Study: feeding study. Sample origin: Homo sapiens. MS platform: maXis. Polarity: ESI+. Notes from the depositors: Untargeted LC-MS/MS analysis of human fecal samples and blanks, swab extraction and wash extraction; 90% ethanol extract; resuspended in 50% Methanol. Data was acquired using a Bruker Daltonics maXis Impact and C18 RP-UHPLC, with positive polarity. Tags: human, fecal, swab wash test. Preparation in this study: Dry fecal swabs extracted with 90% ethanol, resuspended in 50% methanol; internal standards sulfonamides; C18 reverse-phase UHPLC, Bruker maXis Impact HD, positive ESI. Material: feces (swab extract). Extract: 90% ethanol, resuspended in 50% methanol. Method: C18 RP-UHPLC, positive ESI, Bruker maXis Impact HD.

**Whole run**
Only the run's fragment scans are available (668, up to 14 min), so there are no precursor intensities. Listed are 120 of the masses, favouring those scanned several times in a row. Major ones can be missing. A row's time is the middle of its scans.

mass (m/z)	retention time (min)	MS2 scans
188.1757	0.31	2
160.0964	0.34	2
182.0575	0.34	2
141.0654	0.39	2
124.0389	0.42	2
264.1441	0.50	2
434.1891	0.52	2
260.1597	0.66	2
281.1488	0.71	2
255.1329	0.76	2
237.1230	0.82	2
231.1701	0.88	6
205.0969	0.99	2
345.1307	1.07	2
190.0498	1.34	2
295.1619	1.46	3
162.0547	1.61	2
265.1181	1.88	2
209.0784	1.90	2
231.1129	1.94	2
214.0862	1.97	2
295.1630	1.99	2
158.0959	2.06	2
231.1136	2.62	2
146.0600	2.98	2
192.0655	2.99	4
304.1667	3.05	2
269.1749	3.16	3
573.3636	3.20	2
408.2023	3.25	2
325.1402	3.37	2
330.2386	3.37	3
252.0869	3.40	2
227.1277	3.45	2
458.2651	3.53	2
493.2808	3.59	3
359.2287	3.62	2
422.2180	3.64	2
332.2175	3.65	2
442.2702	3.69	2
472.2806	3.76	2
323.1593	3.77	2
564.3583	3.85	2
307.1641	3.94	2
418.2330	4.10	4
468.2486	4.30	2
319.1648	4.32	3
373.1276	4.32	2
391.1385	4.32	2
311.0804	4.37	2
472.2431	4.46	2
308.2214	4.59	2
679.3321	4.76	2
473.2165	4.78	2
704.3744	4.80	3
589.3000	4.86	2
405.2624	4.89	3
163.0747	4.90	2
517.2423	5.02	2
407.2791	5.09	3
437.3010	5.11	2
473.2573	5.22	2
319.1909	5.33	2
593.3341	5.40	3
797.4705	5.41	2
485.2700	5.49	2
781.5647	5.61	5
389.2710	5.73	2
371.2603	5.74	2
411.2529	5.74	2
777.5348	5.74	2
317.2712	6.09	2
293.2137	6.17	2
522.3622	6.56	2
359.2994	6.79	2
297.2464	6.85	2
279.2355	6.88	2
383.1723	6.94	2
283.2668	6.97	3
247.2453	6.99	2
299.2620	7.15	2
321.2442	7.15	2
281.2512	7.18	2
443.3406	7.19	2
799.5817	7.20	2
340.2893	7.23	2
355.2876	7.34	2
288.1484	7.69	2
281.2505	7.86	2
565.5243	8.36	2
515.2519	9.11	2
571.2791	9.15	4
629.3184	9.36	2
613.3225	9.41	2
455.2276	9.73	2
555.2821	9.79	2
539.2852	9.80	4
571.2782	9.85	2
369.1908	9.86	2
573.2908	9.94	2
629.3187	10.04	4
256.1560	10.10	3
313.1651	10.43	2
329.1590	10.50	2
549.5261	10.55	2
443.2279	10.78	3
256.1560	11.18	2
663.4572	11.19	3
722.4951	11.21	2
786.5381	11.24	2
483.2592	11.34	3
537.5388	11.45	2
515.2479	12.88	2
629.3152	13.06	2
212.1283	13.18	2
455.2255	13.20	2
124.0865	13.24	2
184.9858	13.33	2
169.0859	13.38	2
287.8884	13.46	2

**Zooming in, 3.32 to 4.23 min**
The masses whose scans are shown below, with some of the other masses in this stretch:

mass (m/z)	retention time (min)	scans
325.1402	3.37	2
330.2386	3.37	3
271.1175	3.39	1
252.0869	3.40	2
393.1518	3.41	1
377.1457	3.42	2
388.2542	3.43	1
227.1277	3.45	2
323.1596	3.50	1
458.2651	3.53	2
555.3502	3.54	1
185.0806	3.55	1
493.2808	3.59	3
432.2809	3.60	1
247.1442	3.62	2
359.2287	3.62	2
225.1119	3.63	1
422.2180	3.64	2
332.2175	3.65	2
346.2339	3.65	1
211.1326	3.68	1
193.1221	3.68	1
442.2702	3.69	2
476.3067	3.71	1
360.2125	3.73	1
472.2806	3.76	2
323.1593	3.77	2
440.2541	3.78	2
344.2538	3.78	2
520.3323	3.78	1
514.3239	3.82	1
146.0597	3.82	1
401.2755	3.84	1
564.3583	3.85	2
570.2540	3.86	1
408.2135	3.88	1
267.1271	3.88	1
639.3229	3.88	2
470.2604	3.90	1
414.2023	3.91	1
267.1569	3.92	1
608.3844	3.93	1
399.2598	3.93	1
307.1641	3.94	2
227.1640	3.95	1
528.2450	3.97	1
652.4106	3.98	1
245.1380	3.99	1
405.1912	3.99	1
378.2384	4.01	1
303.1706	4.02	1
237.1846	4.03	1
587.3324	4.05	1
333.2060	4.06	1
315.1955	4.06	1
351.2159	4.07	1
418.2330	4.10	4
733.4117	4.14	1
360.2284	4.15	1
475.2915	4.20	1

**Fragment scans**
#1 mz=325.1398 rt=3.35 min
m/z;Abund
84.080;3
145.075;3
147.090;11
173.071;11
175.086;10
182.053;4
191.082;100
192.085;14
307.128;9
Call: Likely Quinoxalinedione + 2Methyl +, Cc1cc2[nH]c(=O)c(=O)n(CC(O)C(O)C(O)CO)c2cc1C (C15H20N2O6, [M+H]+). Confidence 0.76. Class: Diazanaphthalenes.
Peaks: 307.128 C15H19N2O5+ loss of H2O; 191.082 C10H11N2O2+ (piece *n1c(=O)c(=O)[nH]c2cc(C)c(C)cc21); 175.086 C10H11N2O+ loss of C5H10O5; 173.071 C10H9N2O+ loss of C5H12O5; 147.090 C9H11N2+ loss of C6H10O6
Possible structures for C15H20N2O6 [M+H]+ (probability): 0.76 Quinoxalinedione + 2Methyl +, Cc1cc2[nH]c(=O)c(=O)n(CC(O)C(O)C(O)CO)c2cc1C; 0.05 Cc1cc2[nH]c(=O)c(=O)[nH]c2c(CC(O)C(O)C(O)CO)c1C; 0.19 none of these

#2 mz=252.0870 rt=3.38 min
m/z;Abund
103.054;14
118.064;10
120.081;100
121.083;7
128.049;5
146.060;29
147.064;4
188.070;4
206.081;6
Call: Tentatively n-carboxyacetyl-d-phenylalanine, O=C(O)CC(=O)NC(Cc1ccccc1)C(=O)O (C12H13NO5, [M+H]+). Confidence 0.50.
Peaks: 206.081 C11H12NO3+ loss of CH2O2; 146.060 C9H8NO+ loss of C3H6O4; 128.049 C9H6N+ loss of C3H8O5; 120.081 C8H10N+ loss of C4H4O5; 118.064 C8H8N+ loss of C4H6O5; 103.054 C8H7+ loss of C4H7NO5
Possible structures for C12H13NO5 [M+H]+ (probability): 0.50 n-carboxyacetyl-d-phenylalanine, O=C(O)CC(=O)NC(Cc1ccccc1)C(=O)O; 0.50 none of these

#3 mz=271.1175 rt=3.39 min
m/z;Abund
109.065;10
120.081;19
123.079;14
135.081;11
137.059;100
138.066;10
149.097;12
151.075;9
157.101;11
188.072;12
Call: Formula candidates: C14H15N4O2+ 0.11. Mass differences fit C6H10O5 to 109.065.

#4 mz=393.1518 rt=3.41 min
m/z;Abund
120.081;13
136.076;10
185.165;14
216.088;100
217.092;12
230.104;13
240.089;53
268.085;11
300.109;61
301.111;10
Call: Tentatively COC(=O)NC(C(=O)OC)C(O)Cc1c(C)nc2n(C)c3nc[nH]c3c(=O)n12 (C16H20N6O6, [M+H]+). Confidence 0.53.
Peaks: 300.109 C14H14N5O3+ loss of C2H7NO3; 268.085 C13H10N5O2+; 136.076 C8H10NO+; 120.081 C8H10N+
Possible structures for C16H20N6O6 [M+H]+ (probability): 0.53 COC(=O)NC(C(=O)OC)C(O)Cc1c(C)nc2n(C)c3nc[nH]c3c(=O)n12; 0.47 none of these

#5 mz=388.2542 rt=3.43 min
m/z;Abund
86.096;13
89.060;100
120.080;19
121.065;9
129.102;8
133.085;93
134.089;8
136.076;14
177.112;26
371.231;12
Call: Likely Octaethylene glycol, OCCOCCOCCOCCOCCOCCOCCOCCO (C16H34O9, [M+NH4]+). Confidence 0.82. Class: Organooxygen compounds.
Peaks: 371.231 C16H35O9+ loss of NH3; 177.112 C8H17O4+ (piece *CCOCCOCCOCCO); 133.085 C6H13O3+ (piece *CCOCCOCCO); 121.065 C8H9O+; 89.060 C4H9O2+ (piece *CCOCCO)
Possible structures for C16H34O9 [M+NH4]+ (probability): 0.82 Octaethylene glycol, OCCOCCOCCOCCOCCOCCOCCOCCO; 0.18 none of these

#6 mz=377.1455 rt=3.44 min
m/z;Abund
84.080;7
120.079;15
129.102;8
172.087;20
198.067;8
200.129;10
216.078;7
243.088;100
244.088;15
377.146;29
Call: Likely Riboflavin, Cc1cc2nc3c(=O)[nH]c(=O)nc-3n(CC(O)C(O)C(O)CO)c2cc1C (C17H20N4O6, [M+H]+). Confidence 0.87. Class: Pteridines and derivatives.
Peaks: 377.146 C17H21N4O6+ (precursor); 244.088 C16H10N3+; 216.078 C11H10N3O2+ loss of C6H11NO4; 198.067 C11H8N3O+ loss of C6H13NO5; 172.087 C10H10N3+; 129.102 C6H13N2O+; 120.079 C8H10N+; 84.080 C5H10N+
Possible structures for C17H20N4O6 [M+H]+ (probability): 0.87 Riboflavin, Cc1cc2nc3c(=O)[nH]c(=O)nc-3n(CC(O)C(O)C(O)CO)c2cc1C; 0.13 none of these

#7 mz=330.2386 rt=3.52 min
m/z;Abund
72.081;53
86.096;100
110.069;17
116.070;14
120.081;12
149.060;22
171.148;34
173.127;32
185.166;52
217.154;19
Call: Tentative composition C16H32N3O4+. A better scan would help confirm this. Confidence 0.79.
Peaks: 217.154 C10H21N2O3+ loss of C6H11NO; 185.166 C10H21N2O+ loss of C6H11NO3; 173.127 C8H17N2O2+ loss of C8H15NO2; 171.148 C9H19N2O+ loss of C7H13NO3; 149.060 C9H9O2+; 120.081 C8H10N+; 116.070 C5H10NO2+; 110.069 C5H8N3+; 86.096 C5H12N+; 72.081 C4H10N+
Possible structures for C16H31N3O4 [M+H]+ (probability): 0.25 Leu-Val-Val, CC(C)CC(N)C(=O)NC(C(=O)NC(C(=O)O)C(C)C)C(C)C; 0.09 Val-Ile-Val, CCC(C)C(NC(=O)C(N)C(C)C)C(=O)NC(C(=O)O)C(C)C; 0.06 Ile-Val-Val, CCC(C)C(N)C(=O)NC(C(=O)NC(C(=O)O)C(C)C)C(C)C; 0.06 Val-Leu-Val, CC(C)CC(NC(=O)C(N)C(C)C)C(=O)NC(C(=O)O)C(C)C; 0.54 none of these

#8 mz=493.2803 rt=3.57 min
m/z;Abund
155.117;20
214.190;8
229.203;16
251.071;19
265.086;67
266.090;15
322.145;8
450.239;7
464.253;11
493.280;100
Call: Tentatively O=C1C2c3cc(ccc3OC2c2ccc(O)cc2)C2CC(O)=NCCCN1CCCCNCCCN2 or a related isomer (C28H36N4O4, [M+H]+). Confidence 0.51.
Peaks: 493.280 C28H37N4O4+ (precursor); 464.253 C27H34N3O4+ loss of CH3N; 450.239 C26H32N3O4+ loss of C2H5N; 322.145 C20H20NO3+ loss of C8H17N3O; 265.086 C17H13O3+; 251.071 C16H11O3+; 229.203 C11H25N4O+; 214.190 C11H24N3O+; 155.117 C8H15N2O+
Possible structures for C28H36N4O4 [M+H]+ (probability): 0.35 O=C1C2c3cc(ccc3OC2c2ccc(O)cc2)C2CC(O)=NCCCN1CCCCNCCCN2; 0.12 O=C1CC2NCCCNCCCCN(CCCN1)C(=O)C=Cc1ccc(O)c(c1)Oc1ccc2cc1; 0.11 O=C1CC2NCCCNCCCCN(CCCN1)C(=O)C1c3c(cccc32)OC1c1ccc(O)cc1; 0.06 O=C1CC2NCCCCNCCCN(CCCN1)C(=O)C1c3cc2ccc3OC1c1ccc(O)cc1; 0.36 none of these

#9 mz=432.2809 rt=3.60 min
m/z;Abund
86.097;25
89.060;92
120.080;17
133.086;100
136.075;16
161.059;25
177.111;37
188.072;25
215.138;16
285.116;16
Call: Tentative composition C18H42NO10+. This ion alone may not settle the call. Confidence 0.86.
Peaks: 188.072 C11H10NO2+; 177.111 C8H17O4+; 161.059 C10H9O2+; 133.086 C6H13O3+; 89.060 C4H9O2+

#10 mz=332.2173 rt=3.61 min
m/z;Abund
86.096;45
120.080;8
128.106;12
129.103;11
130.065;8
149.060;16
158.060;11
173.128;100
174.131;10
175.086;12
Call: Tentative composition C15H30N3O5+. Confidence 0.55.
Peaks: 175.086 C10H11N2O+; 173.128 C8H17N2O2+ loss of C7H13NO3; 158.060 C10H8NO+; 149.060 C9H9O2+; 130.065 C9H8N+; 129.103 C6H13N2O+; 128.106 C7H14NO+; 120.080 C8H10N+; 86.096 C5H12N+
Possible structures for C15H29N3O5 [M+H]+ (probability): 0.16 Ser-Leu-Leu, CC(C)CC(NC(=O)C(CC(C)C)NC(=O)C(N)CO)C(=O)O; 0.12 Ser-Ile-Ile, CCC(C)C(NC(=O)C(NC(=O)C(N)CO)C(C)CC)C(=O)O; 0.06 Ser-Ile-Leu, CCC(C)C(NC(=O)C(N)CO)C(=O)NC(CC(C)C)C(=O)O; 0.05 Ser-Leu-Ile, CCC(C)C(NC(=O)C(CC(C)C)NC(=O)C(N)CO)C(=O)O; 0.05 Thr-Val-Ile, CCC(C)C(NC(=O)C(NC(=O)C(N)C(C)O)C(C)C)C(=O)O; 0.56 none of these

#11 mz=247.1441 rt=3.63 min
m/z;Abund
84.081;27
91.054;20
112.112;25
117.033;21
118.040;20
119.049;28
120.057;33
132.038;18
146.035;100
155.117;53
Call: Formula candidates: C14H19N2O2+ 0.55. Assuming C14H19N2O2+: assigned ions: 155.117 C8H15N2O+, 119.049 C8H7O+, 117.033 C8H5O+, 112.112 C7H14N+, 91.054 C7H7+, 84.081 C5H10N+.

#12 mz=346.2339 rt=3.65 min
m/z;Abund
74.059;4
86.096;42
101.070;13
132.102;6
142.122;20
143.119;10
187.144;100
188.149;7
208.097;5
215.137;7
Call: C16H32N3O5+; most likely C16H31N3O5 as [M+H]+. No structure assigned. Confidence 0.96. Class: Polypeptides.
Peaks: 215.137 C10H19N2O3+ loss of C6H13NO2; 187.144 C9H19N2O2+ loss of C7H13NO3; 143.119 C7H15N2O+; 142.122 C8H16NO+; 132.102 C6H14NO2+; 101.070 C4H9N2O+; 86.096 C5H12N+; 74.059 C3H8NO+
Possible structures for C16H31N3O5 [M+H]+ (probability): 0.10 Thr-Ile-Leu, CCC(C)C(NC(=O)C(N)C(C)O)C(=O)NC(CC(C)C)C(=O)O; 0.08 Thr-Ile-Ile, CCC(C)C(NC(=O)C(NC(=O)C(N)C(C)O)C(C)CC)C(=O)O; 0.05 Thr-Leu-Ile, CCC(C)C(NC(=O)C(CC(C)C)NC(=O)C(N)C(C)O)C(=O)O; 0.04 Thr-Leu-Leu, CC(C)CC(NC(=O)C(CC(C)C)NC(=O)C(N)C(C)O)C(=O)O; 0.73 none of these

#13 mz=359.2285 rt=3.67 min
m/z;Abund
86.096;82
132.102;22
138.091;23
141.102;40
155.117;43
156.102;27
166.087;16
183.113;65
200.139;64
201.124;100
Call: Tentatively Asn-Ile-Leu, CCC(C)C(NC(=O)C(N)CC(N)=O)C(=O)NC(CC(C)C)C(=O)O or a related isomer (C16H30N4O5, [M+H]+). Confidence 0.52. Class: Polypeptides.
Peaks: 201.124 C9H17N2O3+ loss of C7H14N2O2; 200.139 C9H18N3O2+ loss of C7H13NO3; 183.113 C9H15N2O2+ loss of C7H16N2O3; 166.087 C9H12NO2+ loss of C7H19N3O3; 156.102 C8H14NO2+; 155.117 C8H15N2O+; 141.102 C7H13N2O+; 138.091 C8H12NO+; 132.102 C6H14NO2+; 86.096 C5H12N+

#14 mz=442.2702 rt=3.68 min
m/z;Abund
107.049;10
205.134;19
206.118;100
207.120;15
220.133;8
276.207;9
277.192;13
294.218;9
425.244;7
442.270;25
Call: C25H36N3O4+; most likely C25H35N3O4 as [M+H]+. No structure assigned. Confidence 0.88. Class: Phenols.
Peaks: 442.270 C25H36N3O4+ (precursor); 425.244 C25H33N2O4+ loss of NH3; 276.207 C16H26N3O+ loss of C9H10O3; 220.133 C13H18NO2+; 206.118 C12H16NO2+; 205.134 C12H17N2O+; 107.049 C7H7O+
Possible structures for C25H35N3O4 [M+H]+ (probability): 0.11 NCCCCN(CCCNC(=O)CCc1ccc(O)cc1)C(=O)CCc1ccc(O)cc1 (in silico); 0.05 O=C(CCc1ccc(O)cc1)NCCCCNCCCNC(=O)CCc1ccc(O)cc1 (in silico); 0.84 none of these

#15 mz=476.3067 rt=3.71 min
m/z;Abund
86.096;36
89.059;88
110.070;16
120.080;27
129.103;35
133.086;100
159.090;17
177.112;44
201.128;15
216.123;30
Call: Tentative composition C20H46NO11+. Confidence 0.76.
Peaks: 216.123 C10H18NO4+; 201.128 C14H17O+; 177.112 C8H17O4+; 133.086 C6H13O3+; 89.059 C4H9O2+

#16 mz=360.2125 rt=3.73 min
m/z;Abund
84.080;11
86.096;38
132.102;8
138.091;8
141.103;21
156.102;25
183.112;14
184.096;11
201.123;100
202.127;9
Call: C16H30N3O6+; most likely C16H29N3O6 as [M+H]+. No structure assigned. Confidence 0.94. Class: Polypeptides.
Peaks: 201.123 C9H17N2O3+ loss of C7H13NO3; 184.096 C9H14NO3+ loss of C7H16N2O3; 183.112 C9H15N2O2+ loss of C7H15NO4; 156.102 C8H14NO2+; 141.103 C7H13N2O+; 138.091 C8H12NO+; 132.102 C6H14NO2+; 86.096 C5H12N+; 84.080 C5H10N+
Possible structures for C16H29N3O6 [M+H]+ (probability): 0.11 Asp-Ile-Ile, CCC(C)C(NC(=O)C(NC(=O)C(N)CC(=O)O)C(C)CC)C(=O)O; 0.08 Asp-Leu-Ile, CCC(C)C(NC(=O)C(CC(C)C)NC(=O)C(N)CC(=O)O)C(=O)O; 0.07 Asp-Leu-Leu, CC(C)CC(NC(=O)C(CC(C)C)NC(=O)C(N)CC(=O)O)C(=O)O; 0.07 Asp-Ile-Leu, CCC(C)C(NC(=O)C(N)CC(=O)O)C(=O)NC(CC(C)C)C(=O)O; 0.67 none of these

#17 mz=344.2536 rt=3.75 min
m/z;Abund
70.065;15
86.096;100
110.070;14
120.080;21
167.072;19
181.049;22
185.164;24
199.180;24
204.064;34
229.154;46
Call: Tentative composition C17H34N3O4+. A better scan would help confirm this. Confidence 0.85.
Peaks: 229.154 C11H21N2O3+ loss of C6H13NO; 199.180 C11H23N2O+ loss of C6H11NO3; 185.164 C10H21N2O+ loss of C7H13NO3; 181.049 C9H9O4+; 120.080 C8H10N+; 110.070 C5H8N3+; 86.096 C5H12N+; 70.065 C4H8N+
Possible structures for C17H33N3O4 [M+H]+ (probability): 0.13 Leu-Val-Ile, CCC(C)C(NC(=O)C(NC(=O)C(N)CC(C)C)C(C)C)C(=O)O; 0.05 Ile-Val-Leu, CCC(C)C(N)C(=O)NC(C(=O)NC(CC(C)C)C(=O)O)C(C)C; 0.04 Leu-Val-Leu, CC(C)CC(N)C(=O)NC(C(=O)NC(CC(C)C)C(=O)O)C(C)C; 0.78 none of these

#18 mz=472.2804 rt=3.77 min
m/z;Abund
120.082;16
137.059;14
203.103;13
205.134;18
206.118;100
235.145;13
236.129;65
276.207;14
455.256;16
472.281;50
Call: Tentative composition C26H38N3O5+. Confidence 0.64.
Peaks: 472.281 C26H38N3O5+ (precursor); 455.256 C26H35N2O5+ loss of NH3; 276.207 C16H26N3O+ loss of C10H12O4; 236.129 C13H18NO3+; 206.118 C12H16NO2+; 205.134 C12H17N2O+; 203.103 C8H15N2O4+; 137.059 C8H9O2+; 120.082 C8H10N+
Possible structures for C26H37N3O5 [M+H]+ (probability): 0.07 COc1cc(CCC(=O)NCCCN(CCCCN)C(=O)CCc2ccc(O)cc2)ccc1O (in silico); 0.03 COc1cc(CCC(=O)NCCCCNCCCNC(=O)CCc2ccc(O)cc2)ccc1O (in silico); 0.90 none of these

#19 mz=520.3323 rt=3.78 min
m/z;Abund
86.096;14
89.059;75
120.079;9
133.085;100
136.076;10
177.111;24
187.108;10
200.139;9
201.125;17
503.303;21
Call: Likely undecaethylene glycol, OCCOCCOCCOCCOCCOCCOCCOCCOCCOCCOCCO (C22H46O12, [M+NH4]+). Confidence 0.78.
Peaks: 503.303 C22H47O12+ loss of NH3; 201.125 C14H17O+; 177.111 C8H17O4+ (piece *CCOCCOCCOCCO); 133.085 C6H13O3+ (piece *CCOCCOCCO); 89.059 C4H9O2+ (piece *CCOCCO)
Possible structures for C22H46O12 [M+NH4]+ (probability): 0.78 undecaethylene glycol, OCCOCCOCCOCCOCCOCCOCCOCCOCCOCCOCCO; 0.22 none of these

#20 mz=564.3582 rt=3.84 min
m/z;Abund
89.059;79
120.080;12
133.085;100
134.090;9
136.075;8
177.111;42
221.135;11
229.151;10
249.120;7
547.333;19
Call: Level 3: C24H50O13 | [M+NH4]+ | dodecaethylene glycol or isomer | OCCOCCOCCOCCOCCOCCOCCOCCOCCOCCOCCOCCO. Belongs to Organic oxygen compounds > Organooxygen compounds.
Peaks: 547.333 C24H51O13+ loss of NH3; 221.135 C17H17+; 177.111 C8H17O4+; 133.085 C6H13O3+; 89.059 C4H9O2+

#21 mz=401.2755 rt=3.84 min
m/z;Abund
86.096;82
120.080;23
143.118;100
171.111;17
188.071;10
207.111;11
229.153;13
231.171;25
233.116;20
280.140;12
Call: Tentative composition C19H37N4O5+. Confidence 0.55.
Peaks: 233.116 C9H17N2O5+ loss of C10H20N2; 231.171 C11H23N2O3+ loss of C8H14N2O2; 229.153 C11H21N2O3+ loss of C8H16N2O2; 188.071 C11H10NO2+; 171.111 C8H15N2O2+; 143.118 C7H15N2O+; 120.080 C8H10N+; 86.096 C5H12N+

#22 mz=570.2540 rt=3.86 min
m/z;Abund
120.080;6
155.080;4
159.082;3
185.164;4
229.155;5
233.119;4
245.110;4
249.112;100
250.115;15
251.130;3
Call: C27H40NO12+; most likely C27H36O12 as [M+NH4]+. No structure assigned. Confidence 0.94. Class: Lignan glycosides.
Peaks: 249.112 C14H17O4+

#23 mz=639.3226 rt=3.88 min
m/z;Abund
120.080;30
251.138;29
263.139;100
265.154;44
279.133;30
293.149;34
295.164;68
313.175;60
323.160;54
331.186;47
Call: Tentative composition C30H47N4O11+. Confidence 0.64.
Peaks: 323.160 C16H23N2O5+; 313.175 C15H25N2O5+; 293.149 C15H21N2O4+; 279.133 C14H19N2O4+; 265.154 C14H21N2O3+; 263.139 C14H19N2O3+; 251.138 C13H19N2O3+; 120.080 C8H10N+
Possible structures for C30H46N4O11 [M+H]+ (probability): 0.14 CC(C)CC(NC(=O)C(NCC(=O)C(O)C(O)C(O)CO)C(C)O)C(=O)NC(Cc1ccccc1)C(=O)N1CCCC1C(=O)O (in silico); 0.86 none of these

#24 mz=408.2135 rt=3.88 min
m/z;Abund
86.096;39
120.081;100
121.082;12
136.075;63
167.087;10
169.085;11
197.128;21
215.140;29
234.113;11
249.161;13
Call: C20H30N3O6+; most likely C20H29N3O6 as [M+H]+. No structure assigned. Confidence 0.80.
Peaks: 234.113 C13H16NO3+ loss of C7H14N2O3; 215.140 C10H19N2O3+ loss of C10H11NO3; 197.128 C10H17N2O2+; 169.085 C9H13O3+; 136.075 C8H10NO+; 120.081 C8H10N+; 86.096 C5H12N+
Possible structures for C20H29N3O6 [M+H]+ (probability): 0.34 Glu-Ile-Phe, CCC(C)C(NC(=O)C(N)CCC(=O)O)C(=O)NC(Cc1ccccc1)C(=O)O; 0.13 Glu-Leu-Phe, CC(C)CC(NC(=O)C(N)CCC(=O)O)C(=O)NC(Cc1ccccc1)C(=O)O; 0.11 Leu-Glu-Phe, CC(C)CC(N)C(=O)NC(CCC(=O)O)C(=O)NC(Cc1ccccc1)C(=O)O; 0.03 Ile-Glu-Phe, CCC(C)C(N)C(=O)NC(CCC(=O)O)C(=O)NC(Cc1ccccc1)C(=O)O; 0.39 none of these

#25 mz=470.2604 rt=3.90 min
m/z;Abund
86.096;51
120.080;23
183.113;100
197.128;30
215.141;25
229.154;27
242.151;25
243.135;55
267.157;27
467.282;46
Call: Low-mass fragments fit 86.096 C5H12N+. Possible markers: 86.096 (leucine or isoleucine immonium).

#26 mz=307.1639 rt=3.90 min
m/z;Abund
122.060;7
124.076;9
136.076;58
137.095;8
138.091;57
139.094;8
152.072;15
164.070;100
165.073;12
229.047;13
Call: Tentative composition C16H23N2O4+. A better scan would help confirm this. Confidence 0.79.
Peaks: 164.070 C9H10NO2+ loss of C7H13NO2; 152.072 C8H10NO2+ loss of C8H13NO2; 138.091 C8H12NO+ loss of C8H11NO3; 137.095 C9H13O+ loss of C7H10N2O3; 136.076 C8H10NO+ loss of C8H13NO3; 124.076 C7H10NO+ loss of C9H13NO3; 122.060 C7H8NO+ loss of C9H15NO3

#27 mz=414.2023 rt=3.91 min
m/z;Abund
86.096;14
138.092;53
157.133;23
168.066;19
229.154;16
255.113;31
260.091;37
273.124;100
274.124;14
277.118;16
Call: Formula candidates: C22H28N3O5+ 0.23. Low-mass fragments fit 86.096 C5H12N+.

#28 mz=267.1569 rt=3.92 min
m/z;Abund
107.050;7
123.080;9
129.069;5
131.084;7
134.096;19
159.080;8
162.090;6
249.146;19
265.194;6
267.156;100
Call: Mass differences fit H2O to 249.146.

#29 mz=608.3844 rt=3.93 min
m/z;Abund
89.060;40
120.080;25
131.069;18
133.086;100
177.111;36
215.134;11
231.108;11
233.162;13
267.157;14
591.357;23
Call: Tentative composition C26H58NO14+. Confidence 0.76. Class: Organooxygen compounds.
Peaks: 591.357 C26H55O14+ loss of NH3; 267.157 C15H23O4+; 177.111 C8H17O4+; 133.086 C6H13O3+; 131.069 C6H11O3+; 89.060 C4H9O2+

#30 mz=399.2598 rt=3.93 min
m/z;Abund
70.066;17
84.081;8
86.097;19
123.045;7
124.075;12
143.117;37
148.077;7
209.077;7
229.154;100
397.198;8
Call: C19H35N4O5+; most likely C19H34N4O5 as [M+H]+. No structure assigned. Confidence 0.77.
Peaks: 229.154 C11H21N2O3+ loss of C8H14N2O2; 148.077 C9H10NO+; 143.117 C7H15N2O+; 124.075 C7H10NO+; 86.097 C5H12N+; 84.081 C5H10N+; 70.066 C4H8N+
Possible structures for C19H34N4O5 [M+H]+ (probability): 0.16 CCC(C)C(NC(=O)C1CCCN1C(=O)C(NC(=O)C(C)N)C(C)C)C(=O)O; 0.84 none of these

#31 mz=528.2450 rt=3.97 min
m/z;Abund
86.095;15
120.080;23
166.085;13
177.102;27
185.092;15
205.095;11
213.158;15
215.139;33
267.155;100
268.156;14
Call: Low-mass fragments fit 86.095 C5H12N+. Possible markers: 86.095 (leucine or isoleucine immonium).

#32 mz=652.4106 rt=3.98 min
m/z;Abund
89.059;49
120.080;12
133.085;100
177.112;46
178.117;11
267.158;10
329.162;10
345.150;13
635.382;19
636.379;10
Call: Likely HO-PEG14-OH, OCCOCCOCCOCCOCCOCCOCCOCCOCCOCCOCCOCCOCCOCCO (C28H58O15, [M+NH4]+). Confidence 0.84. Class: Organooxygen compounds.
Peaks: 636.379 C27H58NO15+ loss of CH4; 635.382 C28H59O15+ loss of NH3; 267.158 C15H23O4+; 177.112 C8H17O4+ (piece *CCOCCOCCOCCO); 133.085 C6H13O3+ (piece *CCOCCOCCO); 89.059 C4H9O2+ (piece *CCOCCO)
Possible structures for C28H58O15 [M+NH4]+ (probability): 0.84 HO-PEG14-OH, OCCOCCOCCOCCOCCOCCOCCOCCOCCOCCOCCOCCOCCOCCO; 0.16 none of these

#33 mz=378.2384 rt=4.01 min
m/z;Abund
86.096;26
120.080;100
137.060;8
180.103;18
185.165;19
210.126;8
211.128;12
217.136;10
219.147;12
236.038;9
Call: C20H32N3O4+; most likely C20H31N3O4 as [M+H]+. No structure assigned. Confidence 0.78.
Peaks: 217.136 C13H17N2O+ loss of C7H15NO3; 185.165 C10H21N2O+ loss of C10H11NO3; 180.103 C10H14NO2+ loss of C10H18N2O2; 137.060 C8H9O2+; 120.080 C8H10N+; 86.096 C5H12N+
Possible structures for C20H31N3O4 [M+H]+ (probability): 0.15 Phe-Val-Ile, CCC(C)C(NC(=O)C(NC(=O)C(N)Cc1ccccc1)C(C)C)C(=O)O; 0.07 Val-Phe-Ile, CCC(C)C(NC(=O)C(Cc1ccccc1)NC(=O)C(N)C(C)C)C(=O)O; 0.05 Phe-Leu-Val, CC(C)CC(NC(=O)C(N)Cc1ccccc1)C(=O)NC(C(=O)O)C(C)C; 0.73 none of these

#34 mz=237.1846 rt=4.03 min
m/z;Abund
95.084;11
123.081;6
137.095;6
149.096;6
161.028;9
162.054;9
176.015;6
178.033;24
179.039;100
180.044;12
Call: Tentative composition C15H25O2+. Some main peaks are unassigned, so the spectrum may be mixed.

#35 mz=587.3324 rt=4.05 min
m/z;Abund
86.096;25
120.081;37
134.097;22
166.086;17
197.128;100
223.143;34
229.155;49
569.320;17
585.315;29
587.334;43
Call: Formula candidates: C32H47N2O8+ 0.61. If right, neutral C32H46N2O8, [M+H]+. Assuming C32H47N2O8+: fragments: 569.320 C32H45N2O7+, 229.155 C11H21N2O3+, 223.143 C12H19N2O2+, 197.128 C10H17N2O2+, 166.086 C9H12NO2+, 134.097 C9H12N+, 120.081 C8H10N+, 86.096 C5H12N+. Mass differences fit H2O to 569.320.

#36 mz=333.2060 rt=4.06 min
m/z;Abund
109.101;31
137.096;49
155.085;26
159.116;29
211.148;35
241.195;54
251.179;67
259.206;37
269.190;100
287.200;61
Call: Ion formula C20H29O4+; adduct and structure open. A better scan would help confirm this. Confidence 0.97.
Peaks: 287.200 C19H27O2+ loss of CH2O2; 269.190 C19H25O+ loss of CH2O2 + H2O; 259.206 C18H27O+ loss of C2H2O3; 251.179 C19H23+; 241.195 C18H25+ loss of C2H4O4; 211.148 C16H19+ loss of C4H10O4; 159.116 C12H15+ loss of C8H14O4; 155.085 C12H11+ loss of C8H18O4; 137.096 C9H13O+ loss of C11H16O3; 109.101 C8H13+

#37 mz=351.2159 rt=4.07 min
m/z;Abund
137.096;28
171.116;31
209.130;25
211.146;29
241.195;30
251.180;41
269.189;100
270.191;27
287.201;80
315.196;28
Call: C20H31O5+; most likely C20H30O5 as [M+H]+. No structure assigned. Confidence 0.87.
Peaks: 315.196 C20H27O3+ loss of 2 H2O; 287.201 C19H27O2+ loss of CH2O2 + H2O; 269.189 C19H25O+; 251.180 C19H23+; 241.195 C18H25+ loss of C2H6O5; 171.116 C13H15+ loss of C7H16O5; 137.096 C9H13O+

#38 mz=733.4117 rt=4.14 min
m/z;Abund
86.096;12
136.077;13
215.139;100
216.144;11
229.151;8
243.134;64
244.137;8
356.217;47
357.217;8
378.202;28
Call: C36H57N6O10+; most likely C36H56N6O10 as [M+H]+. No structure assigned. Confidence 0.86. Class: Polypeptides.
Peaks: 215.139 C10H19N2O3+; 136.077 C8H10NO+; 86.096 C5H12N+

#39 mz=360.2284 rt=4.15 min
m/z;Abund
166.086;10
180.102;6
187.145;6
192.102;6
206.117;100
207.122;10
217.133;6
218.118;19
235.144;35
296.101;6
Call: Tentative composition C20H30N3O3+. Confidence 0.73.
Peaks: 235.144 C13H19N2O2+ loss of C7H11NO; 218.118 C13H16NO2+ loss of C7H14N2O; 217.133 C13H17N2O+ loss of C7H13NO2; 206.117 C12H16NO2+ loss of C8H14N2O; 192.102 C11H14NO2+ loss of C9H16N2O; 187.145 C9H19N2O2+ loss of C11H11NO; 180.102 C10H14NO2+ loss of C10H16N2O; 166.086 C9H12NO2+ loss of C11H18N2O

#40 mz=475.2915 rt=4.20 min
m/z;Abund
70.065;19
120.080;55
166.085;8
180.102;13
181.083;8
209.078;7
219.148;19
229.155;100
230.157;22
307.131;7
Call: Tentative composition C25H39N4O5+. Confidence 0.66.
Peaks: 307.131 C15H19N2O5+ loss of C10H20N2; 229.155 C11H21N2O3+; 219.148 C13H19N2O+; 181.083 C5H13N2O5+; 180.102 C10H14NO2+; 120.080 C8H10N+; 70.065 C4H8N+
Possible structures for C25H38N4O5 [M+H]+ (probability): 0.05 CCC(C)C(NC(=O)C1CCCN1C(=O)C(Cc1ccccc1)NC(=O)C(N)C(C)C)C(=O)O (in silico); 0.04 CCC(C)C(NC(=O)C1CCCN1C(=O)C(NC(=O)C(N)Cc1ccccc1)C(C)C)C(=O)O (in silico); 0.03 CC(C)CC(NC(=O)C1CCCN1C(=O)C(NC(=O)C(N)Cc1ccccc1)C(C)C)C(=O)O (in silico); 0.88 none of these

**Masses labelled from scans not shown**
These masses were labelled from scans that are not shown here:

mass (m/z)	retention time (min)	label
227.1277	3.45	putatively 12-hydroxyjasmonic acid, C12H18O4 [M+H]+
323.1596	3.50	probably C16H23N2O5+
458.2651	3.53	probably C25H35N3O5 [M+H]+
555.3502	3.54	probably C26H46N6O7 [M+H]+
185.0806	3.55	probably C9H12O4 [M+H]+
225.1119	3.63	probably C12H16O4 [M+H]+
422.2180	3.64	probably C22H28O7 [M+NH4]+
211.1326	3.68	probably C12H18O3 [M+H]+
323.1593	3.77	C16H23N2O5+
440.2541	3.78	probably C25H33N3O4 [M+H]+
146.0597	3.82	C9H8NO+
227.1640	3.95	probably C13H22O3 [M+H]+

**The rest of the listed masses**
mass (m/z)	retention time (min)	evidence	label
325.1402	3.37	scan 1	likely Quinoxalinedione + 2Methyl +, C15H20N2O6 [M+H]+
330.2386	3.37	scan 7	tentatively C16H32N3O4+
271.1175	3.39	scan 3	unknown
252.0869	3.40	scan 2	tentatively n-carboxyacetyl-d-phenylalanine, C12H13NO5 [M+H]+
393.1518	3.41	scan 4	tentatively COC(=O)NC(C(=O)OC)C(O)Cc1c(C)nc2n(C)c3nc[nH]c3c(=O)n12, C16H20N6O6 [M+H]+
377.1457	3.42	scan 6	likely Riboflavin, C17H20N4O6 [M+H]+
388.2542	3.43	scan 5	likely Octaethylene glycol, C16H34O9 [M+NH4]+, usually a lab contaminant
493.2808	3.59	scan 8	tentatively O=C1C2c3cc(ccc3OC2c2ccc(O)cc2)C2CC(O)=NCCCN1CCCCNCCCN2 or an isomer, C28H36N4O4 [M+H]+
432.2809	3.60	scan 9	tentatively C18H42NO10+, in a PEG-type series, so probably a contaminant
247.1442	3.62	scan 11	unknown
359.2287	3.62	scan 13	tentatively Asn-Ile-Leu or an isomer, C16H30N4O5 [M+H]+
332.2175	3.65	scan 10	tentatively C15H30N3O5+
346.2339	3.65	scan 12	probably C16H31N3O5 [M+H]+
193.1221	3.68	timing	probably [M+H-H2O]+ of the molecule that gives 211.1326 (C12H18O3)
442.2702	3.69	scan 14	probably C25H35N3O4 [M+H]+
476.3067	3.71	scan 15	tentatively C20H46NO11+, in a PEG-type series, so probably a contaminant
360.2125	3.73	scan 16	probably C16H29N3O6 [M+H]+
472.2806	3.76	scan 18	tentatively C26H38N3O5+
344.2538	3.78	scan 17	tentatively C17H34N3O4+
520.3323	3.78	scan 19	likely undecaethylene glycol, C22H46O12 [M+NH4]+, usually a lab contaminant
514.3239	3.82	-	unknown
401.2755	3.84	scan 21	tentatively C19H37N4O5+
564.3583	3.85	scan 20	tentatively dodecaethylene glycol or an isomer, C24H50O13 [M+NH4]+, usually a lab contaminant
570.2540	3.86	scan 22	probably C27H36O12 [M+NH4]+
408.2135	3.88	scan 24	probably C20H29N3O6 [M+H]+
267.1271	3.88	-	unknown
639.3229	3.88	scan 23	tentatively C30H47N4O11+
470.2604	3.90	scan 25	unknown
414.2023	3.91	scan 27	unknown
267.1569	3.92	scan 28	unknown
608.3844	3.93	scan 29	tentatively C26H58NO14+, in a PEG-type series, so probably a contaminant
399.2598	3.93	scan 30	probably C19H34N4O5 [M+H]+
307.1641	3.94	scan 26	tentatively C16H23N2O4+
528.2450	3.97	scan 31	unknown
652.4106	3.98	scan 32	likely HO-PEG14-OH, C28H58O15 [M+NH4]+, usually a lab contaminant
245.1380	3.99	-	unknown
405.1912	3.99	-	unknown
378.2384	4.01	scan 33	probably C20H31N3O4 [M+H]+
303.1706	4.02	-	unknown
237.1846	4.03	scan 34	tentatively C15H25O2+ (the spectrum may be mixed)
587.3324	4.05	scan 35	unknown
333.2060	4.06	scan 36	probably C20H29O4+
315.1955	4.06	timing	probably [M+H-2H2O]+ of the molecule that gives 351.2159 (C20H30O5)
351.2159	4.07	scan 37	probably C20H30O5 [M+H]+
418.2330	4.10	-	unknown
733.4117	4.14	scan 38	probably C36H56N6O10 [M+H]+
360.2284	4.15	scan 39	tentatively C20H30N3O3+
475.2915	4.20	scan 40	tentatively C25H39N4O5+

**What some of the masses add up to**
- At 3.68 min, 2 masses probably come from one molecule, C12H18O3: 211.1326 [M+H]+ and 193.1221 [M+H-H2O]+.
- At 4.07 min, 2 masses probably come from one molecule, C20H30O5: 351.2159 [M+H]+ and 315.1955 [M+H-2H2O]+.